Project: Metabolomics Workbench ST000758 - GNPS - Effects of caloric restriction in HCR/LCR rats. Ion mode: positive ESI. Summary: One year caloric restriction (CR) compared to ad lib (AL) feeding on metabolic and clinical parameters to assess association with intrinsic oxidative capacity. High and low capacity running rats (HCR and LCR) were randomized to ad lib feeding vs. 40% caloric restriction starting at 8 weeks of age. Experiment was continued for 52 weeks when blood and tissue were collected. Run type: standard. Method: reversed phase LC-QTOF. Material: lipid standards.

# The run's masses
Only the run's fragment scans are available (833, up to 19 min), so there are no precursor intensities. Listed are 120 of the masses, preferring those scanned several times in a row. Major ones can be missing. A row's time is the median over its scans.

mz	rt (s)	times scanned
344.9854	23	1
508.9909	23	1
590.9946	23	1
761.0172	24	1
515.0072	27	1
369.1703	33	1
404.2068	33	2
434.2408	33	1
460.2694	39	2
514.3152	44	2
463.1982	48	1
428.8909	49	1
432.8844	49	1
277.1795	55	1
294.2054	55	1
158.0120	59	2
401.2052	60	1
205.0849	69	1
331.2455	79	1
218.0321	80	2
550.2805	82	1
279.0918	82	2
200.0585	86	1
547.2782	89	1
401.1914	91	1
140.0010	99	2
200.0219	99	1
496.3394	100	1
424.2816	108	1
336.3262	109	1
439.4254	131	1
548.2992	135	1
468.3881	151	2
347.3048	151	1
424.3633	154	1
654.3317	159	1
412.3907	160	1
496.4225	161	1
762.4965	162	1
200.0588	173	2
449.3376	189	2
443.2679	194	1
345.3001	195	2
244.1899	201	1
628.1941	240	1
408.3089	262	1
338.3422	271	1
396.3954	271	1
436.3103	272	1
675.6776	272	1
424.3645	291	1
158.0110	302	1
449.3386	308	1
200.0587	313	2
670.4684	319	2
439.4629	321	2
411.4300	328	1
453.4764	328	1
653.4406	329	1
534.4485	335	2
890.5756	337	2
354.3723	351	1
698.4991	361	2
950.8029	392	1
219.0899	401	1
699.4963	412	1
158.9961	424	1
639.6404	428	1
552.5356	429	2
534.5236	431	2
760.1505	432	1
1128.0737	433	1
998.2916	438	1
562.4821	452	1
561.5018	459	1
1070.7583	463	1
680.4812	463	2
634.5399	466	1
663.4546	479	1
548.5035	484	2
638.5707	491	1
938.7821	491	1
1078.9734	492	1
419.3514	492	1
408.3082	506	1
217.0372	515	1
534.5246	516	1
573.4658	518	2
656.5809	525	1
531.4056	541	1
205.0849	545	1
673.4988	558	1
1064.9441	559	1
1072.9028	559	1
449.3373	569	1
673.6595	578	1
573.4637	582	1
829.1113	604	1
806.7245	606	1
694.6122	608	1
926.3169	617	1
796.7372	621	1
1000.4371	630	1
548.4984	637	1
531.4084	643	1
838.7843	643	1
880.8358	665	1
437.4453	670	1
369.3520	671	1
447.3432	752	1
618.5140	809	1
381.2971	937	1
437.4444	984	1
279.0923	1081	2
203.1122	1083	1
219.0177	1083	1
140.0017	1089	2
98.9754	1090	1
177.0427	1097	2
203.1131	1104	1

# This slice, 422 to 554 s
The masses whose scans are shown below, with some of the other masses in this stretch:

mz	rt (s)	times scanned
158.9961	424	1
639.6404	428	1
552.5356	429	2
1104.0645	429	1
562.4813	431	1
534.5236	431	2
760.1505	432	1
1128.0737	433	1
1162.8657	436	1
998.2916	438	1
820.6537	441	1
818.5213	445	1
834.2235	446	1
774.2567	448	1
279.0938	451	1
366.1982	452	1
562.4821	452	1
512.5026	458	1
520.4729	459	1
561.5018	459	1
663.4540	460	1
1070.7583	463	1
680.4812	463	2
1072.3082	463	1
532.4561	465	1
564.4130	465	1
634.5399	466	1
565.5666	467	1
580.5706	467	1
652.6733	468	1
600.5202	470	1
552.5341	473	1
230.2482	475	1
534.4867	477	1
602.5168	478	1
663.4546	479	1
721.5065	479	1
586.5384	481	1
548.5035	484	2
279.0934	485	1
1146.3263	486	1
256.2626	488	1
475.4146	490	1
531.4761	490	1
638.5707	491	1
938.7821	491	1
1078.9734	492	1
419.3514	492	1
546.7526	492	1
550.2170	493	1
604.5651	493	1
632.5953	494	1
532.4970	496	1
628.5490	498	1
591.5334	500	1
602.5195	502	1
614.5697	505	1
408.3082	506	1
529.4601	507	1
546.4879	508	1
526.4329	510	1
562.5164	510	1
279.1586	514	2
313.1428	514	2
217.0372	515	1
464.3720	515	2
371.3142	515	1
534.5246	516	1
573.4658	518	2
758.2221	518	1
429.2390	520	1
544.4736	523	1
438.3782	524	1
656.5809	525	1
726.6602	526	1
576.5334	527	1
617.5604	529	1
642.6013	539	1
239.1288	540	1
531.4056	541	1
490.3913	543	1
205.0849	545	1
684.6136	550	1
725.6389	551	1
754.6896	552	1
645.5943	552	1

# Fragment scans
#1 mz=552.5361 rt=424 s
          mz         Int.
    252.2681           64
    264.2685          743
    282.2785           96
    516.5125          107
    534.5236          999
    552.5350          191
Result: Lipid: Cer 18:1;O2/17:0 (C35H69NO3, [M+H]+).
Peaks: 252.2681 C17H34N+ | 264.2685 C18H34N+ | 282.2785 C18H36NO+ | 516.5125 C35H66NO+ (loss of 2 H2O) | 534.5236 C35H68NO2+ (loss of H2O) | 552.5350 C35H70NO3+ precursor

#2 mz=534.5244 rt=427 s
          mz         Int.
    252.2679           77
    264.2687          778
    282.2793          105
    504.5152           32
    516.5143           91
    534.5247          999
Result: Comes out with scan 1, and the two masses fit one molecule, C35H69NO3, as [M+H]+ there and [M+H-H2O]+ here. So this ion is probably C35H68NO2+.
Peaks: 252.2679 C17H34N+ | 264.2687 C18H34N+ | 282.2793 C18H36NO+ | 504.5152 C34H66NO+ (loss of CH2O) | 516.5143 C35H66NO+ (loss of H2O) | 534.5247 C35H68NO2+ precursor

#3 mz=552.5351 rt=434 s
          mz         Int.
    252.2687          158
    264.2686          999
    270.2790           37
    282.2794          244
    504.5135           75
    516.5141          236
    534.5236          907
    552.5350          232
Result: Cer 18:1;O2/17:0, C35H69NO3, [M+H]+; ceramide by its class-specific fragments. Double-bond positions are not determined.
Peaks: 252.2687 C17H34N+ | 264.2686 C18H34N+ | 282.2794 C18H36NO+ | 504.5135 C34H66NO+ (loss of CH4O2) | 516.5141 C35H66NO+ (loss of 2 H2O) | 534.5236 C35H68NO2+ (loss of H2O) | 552.5350 C35H70NO3+ precursor

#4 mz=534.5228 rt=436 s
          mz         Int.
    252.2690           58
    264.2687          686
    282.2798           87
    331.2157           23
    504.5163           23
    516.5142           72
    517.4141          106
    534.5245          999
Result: This mass peaks at the same time as that of scan 1, and together they fit one molecule, C35H69NO3, as [M+H]+ there and [M+H-H2O]+ here. The ion is then C35H68NO2+.
Peaks: 252.2690 C17H34N+ | 264.2687 C18H34N+ | 282.2798 C18H36NO+ | 516.5142 C35H66NO+ (loss of H2O) | 534.5245 C35H68NO2+ precursor

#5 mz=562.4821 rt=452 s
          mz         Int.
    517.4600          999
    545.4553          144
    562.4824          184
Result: Formula only (level 4): C35H60O4, [M+NH4]+.
Peaks: 517.4600 C34H61O3+ (loss of CH3NO) | 545.4553 C35H61O4+ (loss of NH3) | 562.4824 C35H64NO4+ precursor

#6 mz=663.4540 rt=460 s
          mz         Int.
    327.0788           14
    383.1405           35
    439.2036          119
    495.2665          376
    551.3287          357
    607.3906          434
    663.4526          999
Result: Putatively Tris(2,4-di-tert-butylphenyl)phosphate (C42H63O4P, [M+H]+): CC(C)(C)c1ccc(OP(=O)(Oc2ccc(C(C)(C)C)cc2C(C)(C)C)Oc2ccc(C(C)(C)C)cc2C(C)(C)C)c(C(C)(C)C)c1.
Peaks: 383.1405 C22H24O4P+ | 439.2036 C26H32O4P+ | 495.2665 C30H40O4P+ | 551.3287 C34H48O4P+ | 607.3906 C38H56O4P+ (loss of C4H8) | 663.4526 C42H64O4P+ precursor

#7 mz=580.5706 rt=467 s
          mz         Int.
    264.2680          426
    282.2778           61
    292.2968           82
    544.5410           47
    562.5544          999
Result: A weak lead: Cer 37:1;O2, C37H73NO3, [M+H]+. (p = 0.70).
Peaks: 264.2680 C18H34N+ | 282.2778 C18H36NO+ | 562.5544 C37H72NO2+ (loss of H2O)

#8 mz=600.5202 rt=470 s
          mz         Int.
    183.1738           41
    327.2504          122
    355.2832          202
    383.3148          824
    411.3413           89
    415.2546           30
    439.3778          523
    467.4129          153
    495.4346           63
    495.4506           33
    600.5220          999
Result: triacylglycerol; TG 32:0; C35H66O6; [M+NH4]+.
Peaks: 183.1738 C12H23O+ | 355.2832 C21H39O4+ | 383.3148 C23H43O4+ | 439.3778 C27H51O4+ | 467.4129 C32H53NO+• | 600.5220 C35H70NO6+ precursor

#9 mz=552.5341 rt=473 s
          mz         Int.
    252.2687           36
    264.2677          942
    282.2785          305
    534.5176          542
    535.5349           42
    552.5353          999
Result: Fragments are those of a ceramide. Mass fits Cer 18:1;O2/17:0, C35H69NO3, as [M+H]+.
Peaks: 264.2677 C18H34N+ | 282.2785 C18H36NO+ | 552.5353 C35H70NO3+ precursor

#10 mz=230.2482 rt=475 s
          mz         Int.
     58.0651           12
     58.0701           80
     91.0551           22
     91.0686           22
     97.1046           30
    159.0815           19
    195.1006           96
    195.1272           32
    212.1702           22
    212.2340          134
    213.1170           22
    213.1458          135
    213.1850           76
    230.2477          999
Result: Best ion formula, uncertain: C14H32NO+.

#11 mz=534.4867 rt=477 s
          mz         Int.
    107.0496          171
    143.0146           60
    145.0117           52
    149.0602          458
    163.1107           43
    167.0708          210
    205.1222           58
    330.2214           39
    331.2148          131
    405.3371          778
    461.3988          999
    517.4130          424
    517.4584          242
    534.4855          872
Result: Likely formula C34H60O3 ([M+NH4]+, ion C34H64NO3+). (p = 0.94). Likely class: Fatty Acyls.
Possible structures for C34H60O3 [M+NH4]+ (probability): heptadecyl 3-(3,5-ditert-butyl-4-hydroxyphenyl)propanoate, CCCCCCCCCCCCCCCCCOC(=O)CCc1cc(C(C)(C)C)c(O)c(C(C)(C)C)c1, p=0.48 | not listed, p=0.52
Peaks: 107.0496 C7H7O+ | 149.0602 C9H9O2+ | 163.1107 C11H15O+ | 167.0708 C9H11O3+ | 205.1222 C13H17O2+ | 405.3371 C26H45O3+ | 461.3988 C30H53O3+ (loss of C4H11N) | 534.4855 C34H64NO3+ precursor

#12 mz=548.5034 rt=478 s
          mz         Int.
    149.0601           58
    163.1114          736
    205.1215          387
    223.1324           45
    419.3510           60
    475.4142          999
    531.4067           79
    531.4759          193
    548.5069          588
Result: Ion formula C35H66NO3+; adduct and structure open. (p = 0.99). Likely class: Fatty Acyls.
Peaks: 149.0601 C9H9O2+ | 163.1114 C11H15O+ | 205.1215 C13H17O2+ | 223.1324 C13H19O3+ | 419.3510 C27H47O3+ | 475.4142 C31H55O3+ (loss of C4H11N) | 531.4759 C35H63O3+ (loss of NH3) | 548.5069 C35H66NO3+ precursor

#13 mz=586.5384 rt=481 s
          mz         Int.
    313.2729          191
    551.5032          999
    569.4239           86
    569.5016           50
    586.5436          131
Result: Likely formula C35H68O5 ([M+NH4]+, ion C35H72NO5+). (p = 0.95). Likely class: Glycerolipids.
Peaks: 313.2729 C19H37O3+ | 551.5032 C35H67O4+ (loss of H2O + NH3) | 586.5436 C35H72NO5+ precursor

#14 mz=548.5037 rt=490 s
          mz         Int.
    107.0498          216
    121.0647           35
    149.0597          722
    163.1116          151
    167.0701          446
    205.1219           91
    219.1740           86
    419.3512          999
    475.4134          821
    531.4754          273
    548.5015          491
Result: Ion formula C35H66NO3+; adduct and structure open. (p = 1.00). Likely class: Fatty Acyls.
Peaks: 107.0498 C7H7O+ | 149.0597 C9H9O2+ | 163.1116 C11H15O+ | 167.0701 C9H11O3+ | 205.1219 C13H17O2+ | 219.1740 C15H23O+ | 419.3512 C27H47O3+ | 475.4134 C31H55O3+ (loss of C4H11N) | 531.4754 C35H63O3+ (loss of NH3) | 548.5015 C35H66NO3+ precursor

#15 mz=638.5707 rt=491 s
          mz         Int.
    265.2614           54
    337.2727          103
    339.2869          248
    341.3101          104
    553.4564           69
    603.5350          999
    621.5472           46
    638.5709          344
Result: diacylglycerol; DG 36:2; C39H72O5; [M+NH4]+. Sum composition; the individual chains are not resolved.
Peaks: 337.2727 C21H37O3+ | 603.5350 C39H71O4+ (loss of H2O + NH3) | 621.5472 C39H73O5+ (loss of NH3) | 638.5709 C39H76NO5+ precursor

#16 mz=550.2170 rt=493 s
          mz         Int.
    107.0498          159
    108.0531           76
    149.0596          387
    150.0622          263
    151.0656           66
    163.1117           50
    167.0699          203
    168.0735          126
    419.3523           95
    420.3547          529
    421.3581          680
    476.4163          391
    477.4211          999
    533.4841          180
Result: Small ions: 163.1117 C11H15O+, 107.0498 C7H7O+.

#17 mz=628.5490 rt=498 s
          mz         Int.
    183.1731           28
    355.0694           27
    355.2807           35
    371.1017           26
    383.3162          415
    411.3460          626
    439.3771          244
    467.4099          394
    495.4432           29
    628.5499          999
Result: Lipid: TG 34:0 (C37H70O6, [M+NH4]+).
Peaks: 383.3162 C23H43O4+ | 411.3460 C25H47O4+ | 439.3771 C27H51O4+ | 467.4099 C29H55O4+ | 628.5499 C37H74NO6+ precursor

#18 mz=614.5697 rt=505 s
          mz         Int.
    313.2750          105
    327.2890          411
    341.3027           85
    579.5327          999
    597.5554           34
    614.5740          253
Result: DG 17:0_17:0, C37H72O5, [M+NH4]+; diacylglycerol by its class-specific fragments.
Peaks: 313.2750 C19H37O3+ | 327.2890 C20H39O3+ | 579.5327 C37H71O4+ (loss of H2O + NH3) | 614.5740 C37H76NO5+ precursor

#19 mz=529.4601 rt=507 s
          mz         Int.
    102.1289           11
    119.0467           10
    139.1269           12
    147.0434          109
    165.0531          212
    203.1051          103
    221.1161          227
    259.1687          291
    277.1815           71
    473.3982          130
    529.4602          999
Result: [M+H]+ of C35H60O3; a weak lead is CCCCCCCCCCCCCCCCCCOC(=O)C=Cc1cc(C(C)(C)C)c(O)c(C(C)(C)C)c1 or something close to it. (p = 0.67).
Peaks: 147.0434 C9H7O2+ | 221.1161 C13H17O3+ | 259.1687 C17H23O2+ | 473.3982 C31H53O3+ (loss of C4H8) | 529.4602 C35H61O3+ precursor

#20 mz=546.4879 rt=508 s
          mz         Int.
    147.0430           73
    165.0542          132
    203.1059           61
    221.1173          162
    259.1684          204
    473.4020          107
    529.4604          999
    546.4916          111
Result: Elutes with scan 19, and together they fit one molecule, C35H60O3, as [M+H]+ there and [M+NH4]+ here. So this ion is probably C35H64NO3+.
Peaks: 147.0430 C9H7O2+ | 165.0542 C9H9O3+ | 203.1059 C13H15O2+ | 221.1173 C13H17O3+ | 259.1684 C17H23O2+ | 529.4604 C35H61O3+ (loss of NH3) | 546.4916 C35H64NO3+ precursor

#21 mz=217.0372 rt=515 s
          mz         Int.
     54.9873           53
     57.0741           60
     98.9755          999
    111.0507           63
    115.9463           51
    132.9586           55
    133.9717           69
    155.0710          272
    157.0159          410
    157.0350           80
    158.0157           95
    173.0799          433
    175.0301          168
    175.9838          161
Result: Neutral losses: C2H4O2 to 157.0159.

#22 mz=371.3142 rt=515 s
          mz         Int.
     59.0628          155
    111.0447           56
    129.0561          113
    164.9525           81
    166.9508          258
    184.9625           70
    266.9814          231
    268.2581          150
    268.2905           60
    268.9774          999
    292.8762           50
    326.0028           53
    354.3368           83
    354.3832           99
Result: Best ion formula, uncertain: C22H43O4+. A better scan would help confirm this.

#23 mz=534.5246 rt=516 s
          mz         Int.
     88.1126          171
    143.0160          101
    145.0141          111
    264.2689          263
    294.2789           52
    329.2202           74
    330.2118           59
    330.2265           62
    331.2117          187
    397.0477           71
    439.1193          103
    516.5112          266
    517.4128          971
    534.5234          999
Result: Best ion formula, uncertain: C35H68NO2+. A better scan would help confirm this.

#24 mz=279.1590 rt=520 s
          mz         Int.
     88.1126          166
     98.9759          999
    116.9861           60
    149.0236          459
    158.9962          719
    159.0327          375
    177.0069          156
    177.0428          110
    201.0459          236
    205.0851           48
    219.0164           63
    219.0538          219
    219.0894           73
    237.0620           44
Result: Probably not a sample metabolite as such: calcium adduct ion, CaC10H27N2O4+. (p = 0.73)

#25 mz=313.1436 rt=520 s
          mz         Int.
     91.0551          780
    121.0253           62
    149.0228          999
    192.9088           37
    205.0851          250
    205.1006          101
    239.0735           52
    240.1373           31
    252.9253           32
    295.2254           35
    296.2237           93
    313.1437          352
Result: [M+H]+ of C19H20O4; a weak lead is Benzyl butyl phthalate, CCCCOC(=O)c1ccccc1C(=O)OCc1ccccc1 or something close to it. (p = 0.54). Likely class: Benzene and substituted derivatives. A better scan would help confirm this.
Peaks: 91.0551 C7H7+ | 149.0228 C8H5O3+ | 205.0851 C12H13O3+ | 205.1006 C16H13+ | 313.1437 C19H21O4+ precursor

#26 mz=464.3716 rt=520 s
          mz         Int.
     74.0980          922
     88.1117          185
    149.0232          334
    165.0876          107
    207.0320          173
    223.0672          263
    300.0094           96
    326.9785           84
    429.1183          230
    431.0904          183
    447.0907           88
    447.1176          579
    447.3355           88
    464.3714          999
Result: Best ion formula, uncertain: C28H50NO4+. A better scan would help confirm this.

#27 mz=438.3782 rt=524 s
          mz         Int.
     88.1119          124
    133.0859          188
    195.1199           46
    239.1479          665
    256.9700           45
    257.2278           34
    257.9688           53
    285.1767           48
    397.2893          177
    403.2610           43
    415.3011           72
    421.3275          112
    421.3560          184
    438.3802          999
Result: Likely formula C23H48O6 ([M+NH4]+, ion C23H52NO6+). (p = 0.86). Likely class: Organooxygen compounds. A better scan would help confirm this.
Possible structures for C23H48O6 [M+NH4]+ (probability): 2-[2-[2-[2-(2-tridecoxyethoxy)ethoxy]ethoxy]ethoxy]ethanol, CCCCCCCCCCCCCOCCOCCOCCOCCOCCO, p=0.16 | CCCCCCCCCCCC(C)OCCOCCOCCOCCOCCO (in silico), p=0.07 | CC(C)CC(C)CCCC(C)CCOCCOCCOCCOCCOCCO, p=0.03 | not listed, p=0.74
Peaks: 239.1479 C10H23O6+ | 438.3802 C23H52NO6+ precursor

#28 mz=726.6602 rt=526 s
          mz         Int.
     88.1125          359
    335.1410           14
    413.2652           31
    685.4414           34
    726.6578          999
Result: Best ion formula, uncertain: C44H88NO6+. (p = 0.75).
Peaks: 88.1125 C5H14N+ | 726.6578 C44H88NO6+ precursor

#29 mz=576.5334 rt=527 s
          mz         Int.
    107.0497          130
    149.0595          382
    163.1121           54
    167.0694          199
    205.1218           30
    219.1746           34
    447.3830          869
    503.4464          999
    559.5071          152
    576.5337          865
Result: [M+NH4]+ of C37H66O3; a weak lead is icosyl 3-(3,5-ditert-butyl-4-hydroxyphenyl)propanoate, CCCCCCCCCCCCCCCCCCCCOC(=O)CCc1cc(C(C)(C)C)c(O)c(C(C)(C)C)c1 or something close to it. (p = 0.55).
Peaks: 107.0497 C7H7O+ | 149.0595 C9H9O2+ | 163.1121 C11H15O+ | 167.0694 C9H11O3+ | 447.3830 C29H51O3+ | 503.4464 C33H59O3+ (loss of C4H11N) | 559.5071 C37H67O3+ (loss of NH3) | 576.5337 C37H70NO3+ precursor

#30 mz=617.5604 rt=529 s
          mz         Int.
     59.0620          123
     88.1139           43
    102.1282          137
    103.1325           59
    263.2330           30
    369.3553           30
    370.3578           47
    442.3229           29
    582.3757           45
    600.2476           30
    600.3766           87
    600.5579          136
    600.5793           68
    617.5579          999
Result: Best ion formula, uncertain: C39H73N2O3+. This ion alone may not settle the call.

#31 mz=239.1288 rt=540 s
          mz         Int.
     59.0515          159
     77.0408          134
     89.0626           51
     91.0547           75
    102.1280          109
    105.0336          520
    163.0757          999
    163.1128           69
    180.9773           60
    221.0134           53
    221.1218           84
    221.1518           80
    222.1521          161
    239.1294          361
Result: Likely formula C13H18O4 ([M+H]+, ion C13H19O4+). (p = 0.80).
Peaks: 91.0547 C7H7+ | 105.0336 C7H5O+ | 163.0757 C10H11O2+ (loss of C3H8O2) | 239.1294 C13H19O4+ precursor

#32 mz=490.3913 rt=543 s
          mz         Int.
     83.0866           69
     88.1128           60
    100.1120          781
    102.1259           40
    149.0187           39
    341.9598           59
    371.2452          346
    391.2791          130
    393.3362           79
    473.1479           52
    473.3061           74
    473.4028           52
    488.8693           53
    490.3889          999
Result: Small ions: 100.1120 C6H14N+, 88.1128 C5H14N+. Ranked ion formulas (unconfirmed): C30H52NO4+, score 0.20.

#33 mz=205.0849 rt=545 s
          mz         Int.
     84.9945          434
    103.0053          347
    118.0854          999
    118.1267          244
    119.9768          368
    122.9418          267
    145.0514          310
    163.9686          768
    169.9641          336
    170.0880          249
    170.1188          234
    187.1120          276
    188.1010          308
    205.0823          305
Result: Best ion formula, uncertain: C12H13O3+. The call may need more than this one scan. Much of the strong signal is not assigned to this ion.

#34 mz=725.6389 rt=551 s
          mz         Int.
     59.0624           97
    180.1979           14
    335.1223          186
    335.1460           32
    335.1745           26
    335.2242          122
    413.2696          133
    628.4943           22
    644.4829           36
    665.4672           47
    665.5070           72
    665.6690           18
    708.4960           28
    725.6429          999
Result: Best ion formula, uncertain: C43H85N2O6+. This ion alone may not settle the call.

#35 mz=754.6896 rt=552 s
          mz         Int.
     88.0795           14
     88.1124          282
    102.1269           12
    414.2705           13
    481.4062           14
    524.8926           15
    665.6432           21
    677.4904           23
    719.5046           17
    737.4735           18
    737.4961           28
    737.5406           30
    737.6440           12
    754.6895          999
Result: Ion formula C46H92NO6+; adduct and structure open. (p = 0.95). Likely class: Glycerolipids. A better scan would help confirm this.
Peaks: 665.6432 C43H85O4+ (loss of C3H7NO2) | 754.6895 C46H92NO6+ precursor

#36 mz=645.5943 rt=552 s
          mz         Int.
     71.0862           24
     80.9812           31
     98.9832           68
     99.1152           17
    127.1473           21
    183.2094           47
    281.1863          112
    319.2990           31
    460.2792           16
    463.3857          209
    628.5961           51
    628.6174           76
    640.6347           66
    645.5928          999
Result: Small ions: 127.1473 C9H19+, 71.0862 C5H11+.

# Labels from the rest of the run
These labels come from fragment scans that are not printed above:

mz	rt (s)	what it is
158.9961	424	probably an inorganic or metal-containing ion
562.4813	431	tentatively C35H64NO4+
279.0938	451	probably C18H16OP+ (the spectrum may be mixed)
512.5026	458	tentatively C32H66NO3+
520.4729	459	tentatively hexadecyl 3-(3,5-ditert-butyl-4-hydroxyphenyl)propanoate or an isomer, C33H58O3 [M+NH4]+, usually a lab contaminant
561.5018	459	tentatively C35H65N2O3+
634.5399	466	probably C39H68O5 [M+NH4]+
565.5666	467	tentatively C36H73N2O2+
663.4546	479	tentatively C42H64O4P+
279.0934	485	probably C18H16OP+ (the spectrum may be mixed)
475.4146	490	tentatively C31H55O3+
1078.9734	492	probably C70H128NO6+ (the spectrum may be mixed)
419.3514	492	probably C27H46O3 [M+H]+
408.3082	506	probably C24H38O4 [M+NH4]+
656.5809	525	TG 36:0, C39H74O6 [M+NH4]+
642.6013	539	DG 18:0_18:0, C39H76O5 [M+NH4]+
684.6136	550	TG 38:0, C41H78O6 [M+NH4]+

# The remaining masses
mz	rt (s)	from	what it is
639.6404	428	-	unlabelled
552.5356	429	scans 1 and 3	Cer 18:1;O2/17:0, C35H69NO3 [M+H]+
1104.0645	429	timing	probably [2M+H]+ of the molecule that gives 552.5356 (Cer 18:1;O2/17:0)
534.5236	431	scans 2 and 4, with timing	probably [M+H-H2O]+ of the molecule that gives 552.5356 (Cer 18:1;O2/17:0)
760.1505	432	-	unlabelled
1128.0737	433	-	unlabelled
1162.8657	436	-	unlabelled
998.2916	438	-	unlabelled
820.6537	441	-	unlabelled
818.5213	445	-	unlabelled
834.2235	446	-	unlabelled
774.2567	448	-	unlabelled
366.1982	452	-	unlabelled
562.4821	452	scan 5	probably C35H60O4 [M+NH4]+
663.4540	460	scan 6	putatively Tris(2,4-di-tert-butylphenyl)phosphate, C42H63O4P [M+H]+, usually a lab contaminant
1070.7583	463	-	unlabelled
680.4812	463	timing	probably [M+NH4]+ of the molecule that gives 663.4540 (putatively Tris(2,4-di-tert-butylphenyl)phosphate), usually a lab contaminant
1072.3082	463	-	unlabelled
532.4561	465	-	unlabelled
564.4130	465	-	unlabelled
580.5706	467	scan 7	tentatively Cer 37:1;O2, C37H73NO3 [M+H]+
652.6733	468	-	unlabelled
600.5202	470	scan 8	TG 32:0, C35H66O6 [M+NH4]+
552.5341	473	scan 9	Cer 18:1;O2/17:0, C35H69NO3 [M+H]+
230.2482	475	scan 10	tentatively C14H32NO+
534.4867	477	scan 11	probably C34H60O3 [M+NH4]+
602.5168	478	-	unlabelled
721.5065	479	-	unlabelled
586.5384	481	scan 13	probably C35H68O5 [M+NH4]+
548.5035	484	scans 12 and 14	C35H66NO3+
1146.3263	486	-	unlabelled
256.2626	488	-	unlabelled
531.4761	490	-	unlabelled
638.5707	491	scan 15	DG 36:2, C39H72O5 [M+NH4]+
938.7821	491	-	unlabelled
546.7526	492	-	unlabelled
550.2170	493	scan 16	unlabelled
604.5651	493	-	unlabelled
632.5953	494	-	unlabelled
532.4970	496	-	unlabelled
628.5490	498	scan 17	TG 34:0, C37H70O6 [M+NH4]+
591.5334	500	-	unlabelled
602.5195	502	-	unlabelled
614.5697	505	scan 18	DG 17:0_17:0, C37H72O5 [M+NH4]+
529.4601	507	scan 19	tentatively CCCCCCCCCCCCCCCCCCOC(=O)C=Cc1cc(C(C)(C)C)c(O)c(C(C)(C)C)c1 or an isomer, C35H60O3 [M+H]+, usually a lab contaminant
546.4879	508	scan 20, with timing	probably [M+NH4]+ of the molecule that gives 529.4601 (C35H60O3), usually a lab contaminant
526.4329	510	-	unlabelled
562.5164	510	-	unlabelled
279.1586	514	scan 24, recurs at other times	probably a calcium adduct ion (perhaps background, or a peak's tail)
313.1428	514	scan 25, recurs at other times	tentatively Benzyl butyl phthalate or an isomer, C19H20O4 [M+H]+, usually a lab contaminant (perhaps background, or a peak's tail)
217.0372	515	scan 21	unlabelled
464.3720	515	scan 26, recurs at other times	tentatively C28H50NO4+ (perhaps background, or a peak's tail)
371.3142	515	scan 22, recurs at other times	tentatively C22H43O4+ (perhaps background, or a peak's tail)
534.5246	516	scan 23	tentatively C35H68NO2+
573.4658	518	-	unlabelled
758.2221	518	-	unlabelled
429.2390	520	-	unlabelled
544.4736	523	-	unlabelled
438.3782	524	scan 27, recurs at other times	probably C23H48O6 [M+NH4]+ (perhaps background, or a peak's tail)
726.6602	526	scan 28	tentatively C44H88NO6+
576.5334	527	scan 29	tentatively icosyl 3-(3,5-ditert-butyl-4-hydroxyphenyl)propanoate or an isomer, C37H66O3 [M+NH4]+, usually a lab contaminant
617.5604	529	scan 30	tentatively C39H73N2O3+
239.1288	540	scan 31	probably C13H18O4 [M+H]+
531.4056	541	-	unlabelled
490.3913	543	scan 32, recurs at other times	unlabelled (perhaps background, or a peak's tail)
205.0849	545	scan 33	tentatively C12H13O3+ (the spectrum may be mixed)
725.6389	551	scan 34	tentatively C43H85N2O6+
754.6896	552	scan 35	probably C46H92NO6+
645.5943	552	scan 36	unlabelled

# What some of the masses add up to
- At 429 s, 3 masses probably come from one molecule, Cer 18:1;O2/17:0 (C35H69NO3): 552.5356 [M+H]+, 534.5236 [M+H-H2O]+ and 1104.0645 [2M+H]+.
- At 460 s, 2 masses probably come from one molecule, putatively Tris(2,4-di-tert-butylphenyl)phosphate (C42H63O4P), usually a lab contaminant: 663.4540 [M+H]+ and 680.4812 [M+NH4]+.
- At 507 s, 2 masses probably come from one molecule, tentatively CCCCCCCCCCCCCCCCCCOC(=O)C=Cc1cc(C(C)(C)C)c(O)c(C(C)(C)C)c1 or an isomer (C35H60O3), usually a lab contaminant: 529.4601 [M+H]+ and 546.4879 [M+NH4]+.